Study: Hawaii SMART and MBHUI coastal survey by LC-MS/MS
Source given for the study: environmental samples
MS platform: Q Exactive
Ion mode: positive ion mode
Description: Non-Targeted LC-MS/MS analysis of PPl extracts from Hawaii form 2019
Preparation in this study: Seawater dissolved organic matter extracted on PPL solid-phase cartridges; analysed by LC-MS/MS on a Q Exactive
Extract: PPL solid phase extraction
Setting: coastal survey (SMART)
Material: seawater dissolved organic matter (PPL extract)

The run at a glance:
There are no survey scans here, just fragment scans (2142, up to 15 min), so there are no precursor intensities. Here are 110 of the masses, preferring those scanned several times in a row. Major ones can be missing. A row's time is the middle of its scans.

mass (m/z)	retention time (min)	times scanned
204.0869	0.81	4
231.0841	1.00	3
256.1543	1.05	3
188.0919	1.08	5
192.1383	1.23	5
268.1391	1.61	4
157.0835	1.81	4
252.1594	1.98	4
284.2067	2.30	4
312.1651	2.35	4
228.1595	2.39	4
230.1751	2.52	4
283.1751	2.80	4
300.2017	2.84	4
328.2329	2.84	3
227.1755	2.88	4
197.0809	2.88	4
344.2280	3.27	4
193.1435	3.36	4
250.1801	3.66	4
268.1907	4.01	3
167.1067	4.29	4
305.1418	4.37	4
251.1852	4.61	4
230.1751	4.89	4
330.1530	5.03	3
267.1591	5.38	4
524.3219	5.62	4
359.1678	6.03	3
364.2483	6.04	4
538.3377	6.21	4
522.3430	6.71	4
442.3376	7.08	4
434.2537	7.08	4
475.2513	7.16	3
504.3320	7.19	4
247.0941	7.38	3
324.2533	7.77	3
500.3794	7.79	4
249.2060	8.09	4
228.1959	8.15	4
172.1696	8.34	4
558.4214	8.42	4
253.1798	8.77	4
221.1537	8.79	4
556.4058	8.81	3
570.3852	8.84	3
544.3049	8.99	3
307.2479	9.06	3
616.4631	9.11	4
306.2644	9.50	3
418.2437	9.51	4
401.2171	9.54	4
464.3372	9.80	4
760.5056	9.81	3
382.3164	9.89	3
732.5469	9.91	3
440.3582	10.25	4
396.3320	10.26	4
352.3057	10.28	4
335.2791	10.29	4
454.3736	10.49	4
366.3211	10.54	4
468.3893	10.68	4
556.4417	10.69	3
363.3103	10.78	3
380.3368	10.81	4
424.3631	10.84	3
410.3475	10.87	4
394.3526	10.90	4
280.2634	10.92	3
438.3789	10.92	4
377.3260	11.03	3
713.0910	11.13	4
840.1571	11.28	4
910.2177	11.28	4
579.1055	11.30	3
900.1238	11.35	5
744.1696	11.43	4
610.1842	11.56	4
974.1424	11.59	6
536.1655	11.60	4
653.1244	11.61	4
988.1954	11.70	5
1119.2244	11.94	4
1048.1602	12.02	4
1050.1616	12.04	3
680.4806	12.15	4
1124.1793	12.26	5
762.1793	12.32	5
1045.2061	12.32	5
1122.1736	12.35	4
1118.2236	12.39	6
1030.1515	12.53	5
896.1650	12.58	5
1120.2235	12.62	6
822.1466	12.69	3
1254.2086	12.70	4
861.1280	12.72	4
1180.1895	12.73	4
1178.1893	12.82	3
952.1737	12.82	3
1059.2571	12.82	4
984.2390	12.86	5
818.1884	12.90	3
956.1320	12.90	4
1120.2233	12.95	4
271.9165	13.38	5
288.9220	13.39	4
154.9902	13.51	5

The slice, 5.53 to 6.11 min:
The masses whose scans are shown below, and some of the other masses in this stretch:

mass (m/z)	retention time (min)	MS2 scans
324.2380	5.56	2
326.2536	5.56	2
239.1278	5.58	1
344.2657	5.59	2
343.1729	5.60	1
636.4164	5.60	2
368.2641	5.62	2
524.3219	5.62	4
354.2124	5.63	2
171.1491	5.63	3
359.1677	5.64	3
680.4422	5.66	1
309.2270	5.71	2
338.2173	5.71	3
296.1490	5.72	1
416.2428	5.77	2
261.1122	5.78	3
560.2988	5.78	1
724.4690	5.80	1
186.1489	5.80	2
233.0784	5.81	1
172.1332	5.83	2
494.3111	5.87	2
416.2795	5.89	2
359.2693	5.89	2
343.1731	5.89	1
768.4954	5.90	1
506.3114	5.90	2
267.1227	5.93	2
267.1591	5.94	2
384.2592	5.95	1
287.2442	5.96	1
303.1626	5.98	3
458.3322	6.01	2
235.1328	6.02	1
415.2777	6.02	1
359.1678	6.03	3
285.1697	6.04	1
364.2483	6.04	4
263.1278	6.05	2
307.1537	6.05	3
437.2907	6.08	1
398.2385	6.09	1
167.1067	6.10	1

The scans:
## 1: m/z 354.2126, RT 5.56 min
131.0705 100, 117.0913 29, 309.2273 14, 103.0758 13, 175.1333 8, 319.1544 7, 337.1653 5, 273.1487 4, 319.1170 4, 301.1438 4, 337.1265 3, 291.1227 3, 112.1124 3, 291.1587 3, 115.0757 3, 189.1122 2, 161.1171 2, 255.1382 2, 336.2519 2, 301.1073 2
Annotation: C15H32NO8+; most likely C15H28O8 as [M+NH4]+. No structure assigned.
Peaks:
- m/z 103.0758 C5H11O2+
- m/z 117.0913 C6H13O2+
- m/z 131.0705 C6H11O3+
- m/z 175.1333 C9H19O3+

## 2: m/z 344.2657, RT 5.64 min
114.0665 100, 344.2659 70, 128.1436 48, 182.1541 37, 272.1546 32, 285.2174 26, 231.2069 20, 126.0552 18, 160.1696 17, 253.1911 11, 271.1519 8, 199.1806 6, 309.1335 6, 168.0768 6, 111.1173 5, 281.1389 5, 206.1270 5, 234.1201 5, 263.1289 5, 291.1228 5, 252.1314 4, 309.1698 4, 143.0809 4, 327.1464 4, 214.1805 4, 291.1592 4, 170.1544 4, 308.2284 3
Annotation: Formula candidates: C16H34N5O3+, score 0.85. If right, neutral C16H33N5O3, [M+H]+. Under C16H34N5O3+: assigned ions: 285.2174 C15H29N2O3+, 253.1911 C14H25N2O2+, 231.2069 C12H27N2O2+, 199.1806 C11H23N2O+, 182.1541 C11H20NO+, 168.0768 C7H10N3O2+, 160.1696 C9H22NO+, 143.0809 C6H11N2O2+, 128.1436 C8H18N+, 126.0552 C6H8NO2+, 114.0665 C4H8N3O+, 111.1173 C8H15+. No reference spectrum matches.

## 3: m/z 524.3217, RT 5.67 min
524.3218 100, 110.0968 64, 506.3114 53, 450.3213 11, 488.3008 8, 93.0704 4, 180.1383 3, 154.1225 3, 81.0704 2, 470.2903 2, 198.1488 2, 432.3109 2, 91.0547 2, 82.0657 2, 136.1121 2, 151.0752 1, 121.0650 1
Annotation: Composition C28H46NO8+; not identified further.
Peaks:
- m/z 93.0704 C7H9+
- m/z 110.0968 C7H12N+
- m/z 154.1225 C9H16NO+
- m/z 180.1383 C11H18NO+
- m/z 450.3213 C26H44NO5+
- m/z 488.3008 C28H42NO6+
- m/z 506.3114 C28H44NO7+
- m/z 524.3218 C28H46NO8+ precursor

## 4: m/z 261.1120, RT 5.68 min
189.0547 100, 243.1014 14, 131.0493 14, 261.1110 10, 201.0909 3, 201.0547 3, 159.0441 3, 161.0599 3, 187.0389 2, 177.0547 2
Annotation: Composition C15H17O4+; not identified further. Likely class: Coumarins and derivatives.
Peaks:
- m/z 131.0493 C9H7O+
- m/z 189.0547 C11H9O3+
- m/z 243.1014 C15H15O3+
- m/z 261.1110 C15H17O4+ precursor

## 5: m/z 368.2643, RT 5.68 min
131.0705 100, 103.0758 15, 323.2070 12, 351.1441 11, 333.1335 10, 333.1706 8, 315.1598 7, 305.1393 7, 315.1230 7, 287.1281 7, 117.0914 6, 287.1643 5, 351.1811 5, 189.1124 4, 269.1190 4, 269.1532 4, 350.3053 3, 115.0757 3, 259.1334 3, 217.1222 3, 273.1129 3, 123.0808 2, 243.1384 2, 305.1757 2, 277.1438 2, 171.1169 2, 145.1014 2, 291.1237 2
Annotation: Tentative composition C17H38NO7+.
Peaks:
- m/z 103.0758 C5H11O2+
- m/z 117.0914 C6H13O2+
- m/z 131.0705 C6H11O3+
- m/z 189.1124 C9H17O4+
- m/z 323.2070 C15H31O7+

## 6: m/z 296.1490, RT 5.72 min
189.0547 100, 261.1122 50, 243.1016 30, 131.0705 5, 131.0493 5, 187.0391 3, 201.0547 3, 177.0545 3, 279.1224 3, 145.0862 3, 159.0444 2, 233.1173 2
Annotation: C15H22NO5+; most likely C15H18O5 as [M+NH4]+. No structure assigned.

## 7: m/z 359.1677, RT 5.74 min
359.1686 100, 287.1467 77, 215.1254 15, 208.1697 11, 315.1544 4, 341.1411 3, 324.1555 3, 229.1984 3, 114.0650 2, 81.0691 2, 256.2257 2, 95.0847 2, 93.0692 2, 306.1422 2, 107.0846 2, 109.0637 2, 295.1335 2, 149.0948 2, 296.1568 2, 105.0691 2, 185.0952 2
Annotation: Appears at about the same time as scan 1, and the two masses fit one molecule, C15H28O8, as [M+NH4]+ there and [M+Na]+ here. The ion is then C15H28NaO8+.
Peaks:
- m/z 215.1254 C9H20NaO4+
- m/z 287.1467 C12H24NaO6+
- m/z 359.1686 C15H28NaO8+ precursor

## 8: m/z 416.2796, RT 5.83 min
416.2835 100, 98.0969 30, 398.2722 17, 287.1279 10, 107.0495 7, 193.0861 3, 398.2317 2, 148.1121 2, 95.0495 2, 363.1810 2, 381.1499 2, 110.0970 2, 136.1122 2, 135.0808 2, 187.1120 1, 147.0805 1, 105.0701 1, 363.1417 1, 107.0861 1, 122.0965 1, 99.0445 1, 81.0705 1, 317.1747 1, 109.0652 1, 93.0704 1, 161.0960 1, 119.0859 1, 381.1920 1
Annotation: Fragments with one fitting formula: 148.1121 C10H14N+, 136.1122 C9H14N+, 135.0808 C9H11O+, 110.0970 C7H12N+, 107.0495 C7H7O+, 98.0969 C6H12N+, 95.0495 C6H7O+. No formula scored well. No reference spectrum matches.

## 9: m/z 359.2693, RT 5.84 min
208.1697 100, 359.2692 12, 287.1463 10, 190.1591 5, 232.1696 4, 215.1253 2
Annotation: Tentative composition C22H35N2O2+.
Peaks:
- m/z 190.1591 C13H20N+
- m/z 208.1697 C13H22NO+
- m/z 232.1696 C15H22NO+
- m/z 359.2692 C22H35N2O2+ precursor

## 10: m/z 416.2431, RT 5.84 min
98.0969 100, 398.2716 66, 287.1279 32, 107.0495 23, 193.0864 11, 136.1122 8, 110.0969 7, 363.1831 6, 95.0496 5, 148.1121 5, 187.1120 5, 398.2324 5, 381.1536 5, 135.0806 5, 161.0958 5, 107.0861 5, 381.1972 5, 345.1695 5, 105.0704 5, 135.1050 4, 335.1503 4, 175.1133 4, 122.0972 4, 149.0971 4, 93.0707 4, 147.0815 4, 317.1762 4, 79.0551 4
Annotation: C24H34NO5+; most likely C24H33NO5 as [M+H]+. No structure assigned.
Peaks:
- m/z 95.0496 C6H7O+
- m/z 98.0969 C6H12N+
- m/z 105.0704 C8H9+
- m/z 107.0495 C7H7O+
- m/z 107.0861 C8H11+
- m/z 110.0969 C7H12N+
- m/z 135.0806 C9H11O+
- m/z 136.1122 C9H14N+
- m/z 148.1121 C10H14N+
- m/z 161.0958 C11H13O+
- m/z 187.1120 C13H15O+
- m/z 193.0864 C11H13O3+
- m/z 287.1279 C17H19O4+
- m/z 345.1695 C20H25O5+
- m/z 398.2324 C24H32NO4+

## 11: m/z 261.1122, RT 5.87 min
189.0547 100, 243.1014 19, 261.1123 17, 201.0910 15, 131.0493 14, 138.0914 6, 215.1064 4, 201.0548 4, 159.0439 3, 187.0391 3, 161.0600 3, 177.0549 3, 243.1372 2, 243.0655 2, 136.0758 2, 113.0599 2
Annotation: Comes out with scan 6, and together they fit one molecule, C15H18O5, as [M+NH4]+ there and [M+H-H2O]+ here. So this ion is probably C15H17O4+.
Peaks:
- m/z 131.0493 C9H7O+
- m/z 189.0547 C11H9O3+
- m/z 201.0910 C13H13O2+
- m/z 243.1014 C15H15O3+
- m/z 261.1123 C15H17O4+ precursor

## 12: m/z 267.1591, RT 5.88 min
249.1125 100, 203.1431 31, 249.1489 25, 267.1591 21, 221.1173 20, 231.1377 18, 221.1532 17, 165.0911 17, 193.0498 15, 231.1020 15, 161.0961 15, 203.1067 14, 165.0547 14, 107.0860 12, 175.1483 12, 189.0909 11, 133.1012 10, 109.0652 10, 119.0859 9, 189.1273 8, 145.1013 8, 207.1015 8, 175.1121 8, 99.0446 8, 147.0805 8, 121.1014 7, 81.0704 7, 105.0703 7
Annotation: Composition C15H23O4+; not identified further.
Peaks:
- m/z 81.0704 C6H9+
- m/z 99.0446 C5H7O2+
- m/z 105.0703 C8H9+
- m/z 107.0860 C8H11+
- m/z 109.0652 C7H9O+
- m/z 119.0859 C9H11+
- m/z 121.1014 C9H13+
- m/z 133.1012 C10H13+
- m/z 145.1013 C11H13+
- m/z 147.0805 C10H11O+
- m/z 161.0961 C11H13O+
- m/z 165.0547 C9H9O3+
- m/z 165.0911 C10H13O2+
- m/z 175.1121 C12H15O+
- m/z 175.1483 C13H19+
- m/z 189.0909 C12H13O2+
- m/z 189.1273 C13H17O+
- m/z 203.1067 C13H15O2+
- m/z 203.1431 C14H19O+
- m/z 207.1015 C12H15O3+
- m/z 221.1173 C13H17O3+
- m/z 221.1532 C14H21O2+
- m/z 231.1377 C15H19O2+
- m/z 249.1489 C15H21O3+
- m/z 267.1591 C15H23O4+ precursor

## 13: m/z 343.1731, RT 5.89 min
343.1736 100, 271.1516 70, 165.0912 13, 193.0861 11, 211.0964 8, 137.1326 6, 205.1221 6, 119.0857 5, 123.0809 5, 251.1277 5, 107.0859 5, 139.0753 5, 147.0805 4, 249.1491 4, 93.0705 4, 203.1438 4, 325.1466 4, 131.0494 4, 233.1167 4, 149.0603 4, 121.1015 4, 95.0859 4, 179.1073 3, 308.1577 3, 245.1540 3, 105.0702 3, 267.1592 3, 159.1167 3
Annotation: Tentative composition C15H28NaO7+.
Peaks:
- m/z 93.0705 C7H9+
- m/z 95.0859 C7H11+
- m/z 105.0702 C8H9+
- m/z 107.0859 C8H11+
- m/z 119.0857 C9H11+
- m/z 121.1015 C9H13+
- m/z 123.0809 C8H11O+
- m/z 131.0494 C9H7O+
- m/z 137.1326 C10H17+
- m/z 139.0753 C8H11O2+
- m/z 147.0805 C10H11O+
- m/z 149.0603 C9H9O2+
- m/z 159.1167 C12H15+
- m/z 165.0912 C10H13O2+
- m/z 179.1073 C11H15O2+
- m/z 203.1438 C14H19O+
- m/z 205.1221 C13H17O2+
- m/z 249.1491 C15H21O3+
- m/z 251.1277 C14H19O4+
- m/z 267.1592 C15H23O4+
- m/z 271.1516 C12H24NaO5+
- m/z 343.1736 C15H28NaO7+ precursor
Chance of each structure for C15H28O7 [M+Na]+:
- C=CC(=O)OCCOCCOCCOCCOCCOCC: 10%
- C=CC(=O)OC(C)COCC(COCC(C)O)OCC(C)O: 4%
- something else: 86%

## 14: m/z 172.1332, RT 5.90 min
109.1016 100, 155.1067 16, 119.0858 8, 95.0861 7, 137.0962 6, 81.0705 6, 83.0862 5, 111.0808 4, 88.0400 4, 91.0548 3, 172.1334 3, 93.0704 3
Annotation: Composition C9H18NO2+; not identified further.
Peaks:
- m/z 81.0705 C6H9+
- m/z 83.0862 C6H11+
- m/z 95.0861 C7H11+
- m/z 109.1016 C8H13+
- m/z 111.0808 C7H11O+
- m/z 119.0858 C9H11+
- m/z 137.0962 C9H13O+
- m/z 155.1067 C9H15O2+
- m/z 172.1334 C9H18NO2+ precursor

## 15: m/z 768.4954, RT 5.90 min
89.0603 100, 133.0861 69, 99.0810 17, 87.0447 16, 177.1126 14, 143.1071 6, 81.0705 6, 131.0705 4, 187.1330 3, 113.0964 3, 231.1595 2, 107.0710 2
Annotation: C34H74NO17+; most likely C34H70O17 as [M+NH4]+. No structure assigned. Likely class: Organooxygen compounds.
Peaks:
- m/z 81.0705 C6H9+
- m/z 87.0447 C4H7O2+
- m/z 89.0603 C4H9O2+
- m/z 99.0810 C6H11O+
- m/z 131.0705 C6H11O3+
- m/z 133.0861 C6H13O3+
- m/z 143.1071 C8H15O2+
- m/z 177.1126 C8H17O4+
Chance of each structure for C34H70O17 [M+NH4]+:
- CCC(CO)(COCCOCCOCCOCCOCCOCCOCCO)COCCOCCOCCOCCOCCOCCOCCO (in silico): 7%
- CCC(COCCOCCOCCOCCO)(COCCOCCOCCOCCOCCO)COCCOCCOCCOCCOCCO (in silico): 4%
- something else: 89%

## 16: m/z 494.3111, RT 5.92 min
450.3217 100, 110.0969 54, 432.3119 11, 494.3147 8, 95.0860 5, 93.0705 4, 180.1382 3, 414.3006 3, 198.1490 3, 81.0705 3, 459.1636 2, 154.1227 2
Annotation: Tentative composition C27H44NO7+.
Peaks:
- m/z 95.0860 C7H11+
- m/z 110.0969 C7H12N+
- m/z 432.3119 C26H42NO4+
- m/z 450.3217 C26H44NO5+
- m/z 494.3147 C27H44NO7+ precursor

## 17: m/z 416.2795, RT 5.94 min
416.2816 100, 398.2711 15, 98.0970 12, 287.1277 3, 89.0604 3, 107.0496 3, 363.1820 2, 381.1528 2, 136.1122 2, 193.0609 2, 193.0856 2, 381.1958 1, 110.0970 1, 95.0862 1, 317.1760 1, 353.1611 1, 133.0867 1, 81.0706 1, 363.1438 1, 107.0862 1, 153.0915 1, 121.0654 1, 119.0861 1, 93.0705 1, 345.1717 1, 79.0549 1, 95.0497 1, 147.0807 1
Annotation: Composition C25H38NO4+; not identified further.
Peaks:
- m/z 79.0549 C6H7+
- m/z 81.0706 C6H9+
- m/z 93.0705 C7H9+
- m/z 95.0497 C6H7O+
- m/z 95.0862 C7H11+
- m/z 98.0970 C6H12N+
- m/z 107.0496 C7H7O+
- m/z 107.0862 C8H11+
- m/z 110.0970 C7H12N+
- m/z 119.0861 C9H11+
- m/z 121.0654 C8H9O+
- m/z 136.1122 C9H14N+
- m/z 147.0807 C10H11O+
- m/z 153.0915 C9H13O2+
- m/z 193.0856 C11H13O3+
- m/z 287.1277 C17H19O4+
- m/z 317.1760 C19H25O4+
- m/z 398.2711 C25H36NO3+
- m/z 416.2816 C25H38NO4+ precursor

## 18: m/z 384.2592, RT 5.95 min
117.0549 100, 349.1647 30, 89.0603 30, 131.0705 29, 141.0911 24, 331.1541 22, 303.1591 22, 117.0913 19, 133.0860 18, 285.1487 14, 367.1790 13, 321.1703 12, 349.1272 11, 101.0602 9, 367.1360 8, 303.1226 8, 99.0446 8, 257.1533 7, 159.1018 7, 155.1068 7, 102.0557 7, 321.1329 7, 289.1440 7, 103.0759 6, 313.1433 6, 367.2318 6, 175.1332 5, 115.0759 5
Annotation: C17H38NO8+; most likely C17H34O8 as [M+NH4]+. No structure assigned.
Peaks:
- m/z 89.0603 C4H9O2+
- m/z 99.0446 C5H7O2+
- m/z 101.0602 C5H9O2+
- m/z 103.0759 C5H11O2+
- m/z 115.0759 C6H11O2+
- m/z 117.0549 C5H9O3+
- m/z 117.0913 C6H13O2+
- m/z 131.0705 C6H11O3+
- m/z 133.0860 C6H13O3+
- m/z 141.0911 C8H13O2+
- m/z 155.1068 C9H15O2+
- m/z 159.1018 C8H15O3+
- m/z 175.1332 C9H19O3+

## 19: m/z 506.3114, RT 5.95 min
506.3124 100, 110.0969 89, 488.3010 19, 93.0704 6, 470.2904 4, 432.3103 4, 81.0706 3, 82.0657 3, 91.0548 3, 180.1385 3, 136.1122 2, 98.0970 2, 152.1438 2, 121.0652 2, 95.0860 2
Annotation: Tentative composition C28H44NO7+.
Peaks:
- m/z 93.0704 C7H9+
- m/z 110.0969 C7H12N+
- m/z 432.3103 C26H42NO4+
- m/z 470.2904 C28H40NO5+
- m/z 488.3010 C28H42NO6+
- m/z 506.3124 C28H44NO7+ precursor

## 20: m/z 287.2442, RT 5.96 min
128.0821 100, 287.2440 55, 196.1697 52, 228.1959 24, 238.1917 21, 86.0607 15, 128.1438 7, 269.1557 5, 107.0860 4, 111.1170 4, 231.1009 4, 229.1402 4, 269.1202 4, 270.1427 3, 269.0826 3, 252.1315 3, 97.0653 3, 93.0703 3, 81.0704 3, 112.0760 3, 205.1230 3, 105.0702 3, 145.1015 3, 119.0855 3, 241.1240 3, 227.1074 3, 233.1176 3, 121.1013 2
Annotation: C14H31N4O2+; most likely C14H30N4O2 as [M+H]+. No structure assigned.
Peaks:
- m/z 86.0607 C4H8NO+
- m/z 107.0860 C8H11+
- m/z 111.1170 C8H15+
- m/z 128.0821 C5H10N3O+
- m/z 128.1438 C8H18N+
- m/z 196.1697 C12H22NO+
- m/z 228.1959 C13H26NO2+
- m/z 238.1917 C13H24N3O+
- m/z 287.2440 C14H31N4O2+ precursor

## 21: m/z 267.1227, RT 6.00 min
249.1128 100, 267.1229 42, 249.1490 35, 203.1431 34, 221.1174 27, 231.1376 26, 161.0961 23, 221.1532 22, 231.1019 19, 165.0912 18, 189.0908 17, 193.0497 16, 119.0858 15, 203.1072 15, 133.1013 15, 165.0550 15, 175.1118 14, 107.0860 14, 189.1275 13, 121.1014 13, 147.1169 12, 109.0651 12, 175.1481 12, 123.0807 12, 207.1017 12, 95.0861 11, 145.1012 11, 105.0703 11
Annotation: Composition C14H19O5+; not identified further.
Peaks:
- m/z 95.0861 C7H11+
- m/z 105.0703 C8H9+
- m/z 107.0860 C8H11+
- m/z 109.0651 C7H9O+
- m/z 119.0858 C9H11+
- m/z 121.1014 C9H13+
- m/z 123.0807 C8H11O+
- m/z 133.1013 C10H13+
- m/z 145.1012 C11H13+
- m/z 147.1169 C11H15+
- m/z 161.0961 C11H13O+
- m/z 165.0550 C9H9O3+
- m/z 165.0912 C10H13O2+
- m/z 175.1118 C12H15O+
- m/z 189.0908 C12H13O2+
- m/z 189.1275 C13H17O+
- m/z 193.0497 C10H9O4+
- m/z 203.1072 C13H15O2+
- m/z 207.1017 C12H15O3+
- m/z 221.1174 C13H17O3+
- m/z 231.1019 C14H15O3+
- m/z 249.1128 C14H17O4+
- m/z 267.1229 C14H19O5+ precursor

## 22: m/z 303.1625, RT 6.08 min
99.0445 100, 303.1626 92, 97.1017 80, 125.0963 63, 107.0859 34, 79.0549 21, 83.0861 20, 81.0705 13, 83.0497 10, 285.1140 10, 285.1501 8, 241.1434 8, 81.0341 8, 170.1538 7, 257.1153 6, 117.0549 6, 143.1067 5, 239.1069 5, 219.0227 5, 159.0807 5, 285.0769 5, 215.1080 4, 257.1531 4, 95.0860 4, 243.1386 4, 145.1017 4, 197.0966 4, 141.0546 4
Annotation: Tentative composition C15H27O4S+.
Peaks:
- m/z 79.0549 C6H7+
- m/z 81.0341 C5H5O+
- m/z 81.0705 C6H9+
- m/z 83.0497 C5H7O+
- m/z 83.0861 C6H11+
- m/z 97.1017 C7H13+
- m/z 99.0445 C5H7O2+
- m/z 107.0859 C8H11+
- m/z 117.0549 C5H9O3+
- m/z 125.0963 C8H13O+
- m/z 143.1067 C8H15O2+
- m/z 159.0807 C11H11O+
- m/z 241.1434 C13H21O4+
- m/z 303.1626 C15H27O4S+ precursor

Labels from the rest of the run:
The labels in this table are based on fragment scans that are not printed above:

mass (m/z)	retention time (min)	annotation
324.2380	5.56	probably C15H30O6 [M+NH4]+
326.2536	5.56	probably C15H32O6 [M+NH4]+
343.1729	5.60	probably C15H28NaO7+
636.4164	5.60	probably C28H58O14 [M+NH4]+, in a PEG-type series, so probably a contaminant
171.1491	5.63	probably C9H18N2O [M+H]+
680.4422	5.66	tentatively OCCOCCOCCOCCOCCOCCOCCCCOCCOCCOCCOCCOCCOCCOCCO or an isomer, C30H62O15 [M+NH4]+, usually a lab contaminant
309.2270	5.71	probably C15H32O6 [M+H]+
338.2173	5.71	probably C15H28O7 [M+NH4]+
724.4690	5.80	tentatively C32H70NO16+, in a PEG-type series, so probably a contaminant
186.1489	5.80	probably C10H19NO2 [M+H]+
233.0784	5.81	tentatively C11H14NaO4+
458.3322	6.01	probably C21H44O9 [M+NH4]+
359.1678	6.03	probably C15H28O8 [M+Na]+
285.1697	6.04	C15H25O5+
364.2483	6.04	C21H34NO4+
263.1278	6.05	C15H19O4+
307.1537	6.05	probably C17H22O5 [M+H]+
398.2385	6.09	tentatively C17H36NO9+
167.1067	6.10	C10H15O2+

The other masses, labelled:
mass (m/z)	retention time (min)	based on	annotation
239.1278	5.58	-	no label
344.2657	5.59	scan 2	no label
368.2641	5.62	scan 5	tentatively C17H38NO7+
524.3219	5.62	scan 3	C28H46NO8+
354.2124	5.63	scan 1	probably C15H28O8 [M+NH4]+
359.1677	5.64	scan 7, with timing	probably [M+Na]+ of the molecule that gives 354.2124 (C15H28O8)
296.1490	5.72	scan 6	probably C15H18O5 [M+NH4]+
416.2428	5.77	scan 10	probably C24H33NO5 [M+H]+
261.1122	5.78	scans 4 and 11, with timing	probably [M+H-H2O]+ of the molecule that gives 296.1490 (C15H18O5)
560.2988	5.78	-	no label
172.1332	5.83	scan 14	C9H18NO2+
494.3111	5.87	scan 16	tentatively C27H44NO7+
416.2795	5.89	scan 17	C25H38NO4+
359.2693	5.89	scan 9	tentatively C22H35N2O2+
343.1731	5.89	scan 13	tentatively C15H28NaO7+
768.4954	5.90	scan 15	probably C34H70O17 [M+NH4]+, in a PEG-type series, so probably a contaminant
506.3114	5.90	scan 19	tentatively C28H44NO7+
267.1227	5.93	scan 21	C14H19O5+
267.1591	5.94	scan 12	C15H23O4+
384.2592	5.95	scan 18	probably C17H34O8 [M+NH4]+
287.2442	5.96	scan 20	probably C14H30N4O2 [M+H]+
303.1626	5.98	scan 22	tentatively C15H27O4S+
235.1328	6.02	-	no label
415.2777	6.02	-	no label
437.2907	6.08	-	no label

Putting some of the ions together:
- At 5.63 min, 2 masses probably come from one molecule, C15H28O8: 354.2124 [M+NH4]+ and 359.1677 [M+Na]+.
- At 5.72 min, 2 masses probably come from one molecule, C15H18O5: 296.1490 [M+NH4]+ and 261.1122 [M+H-H2O]+.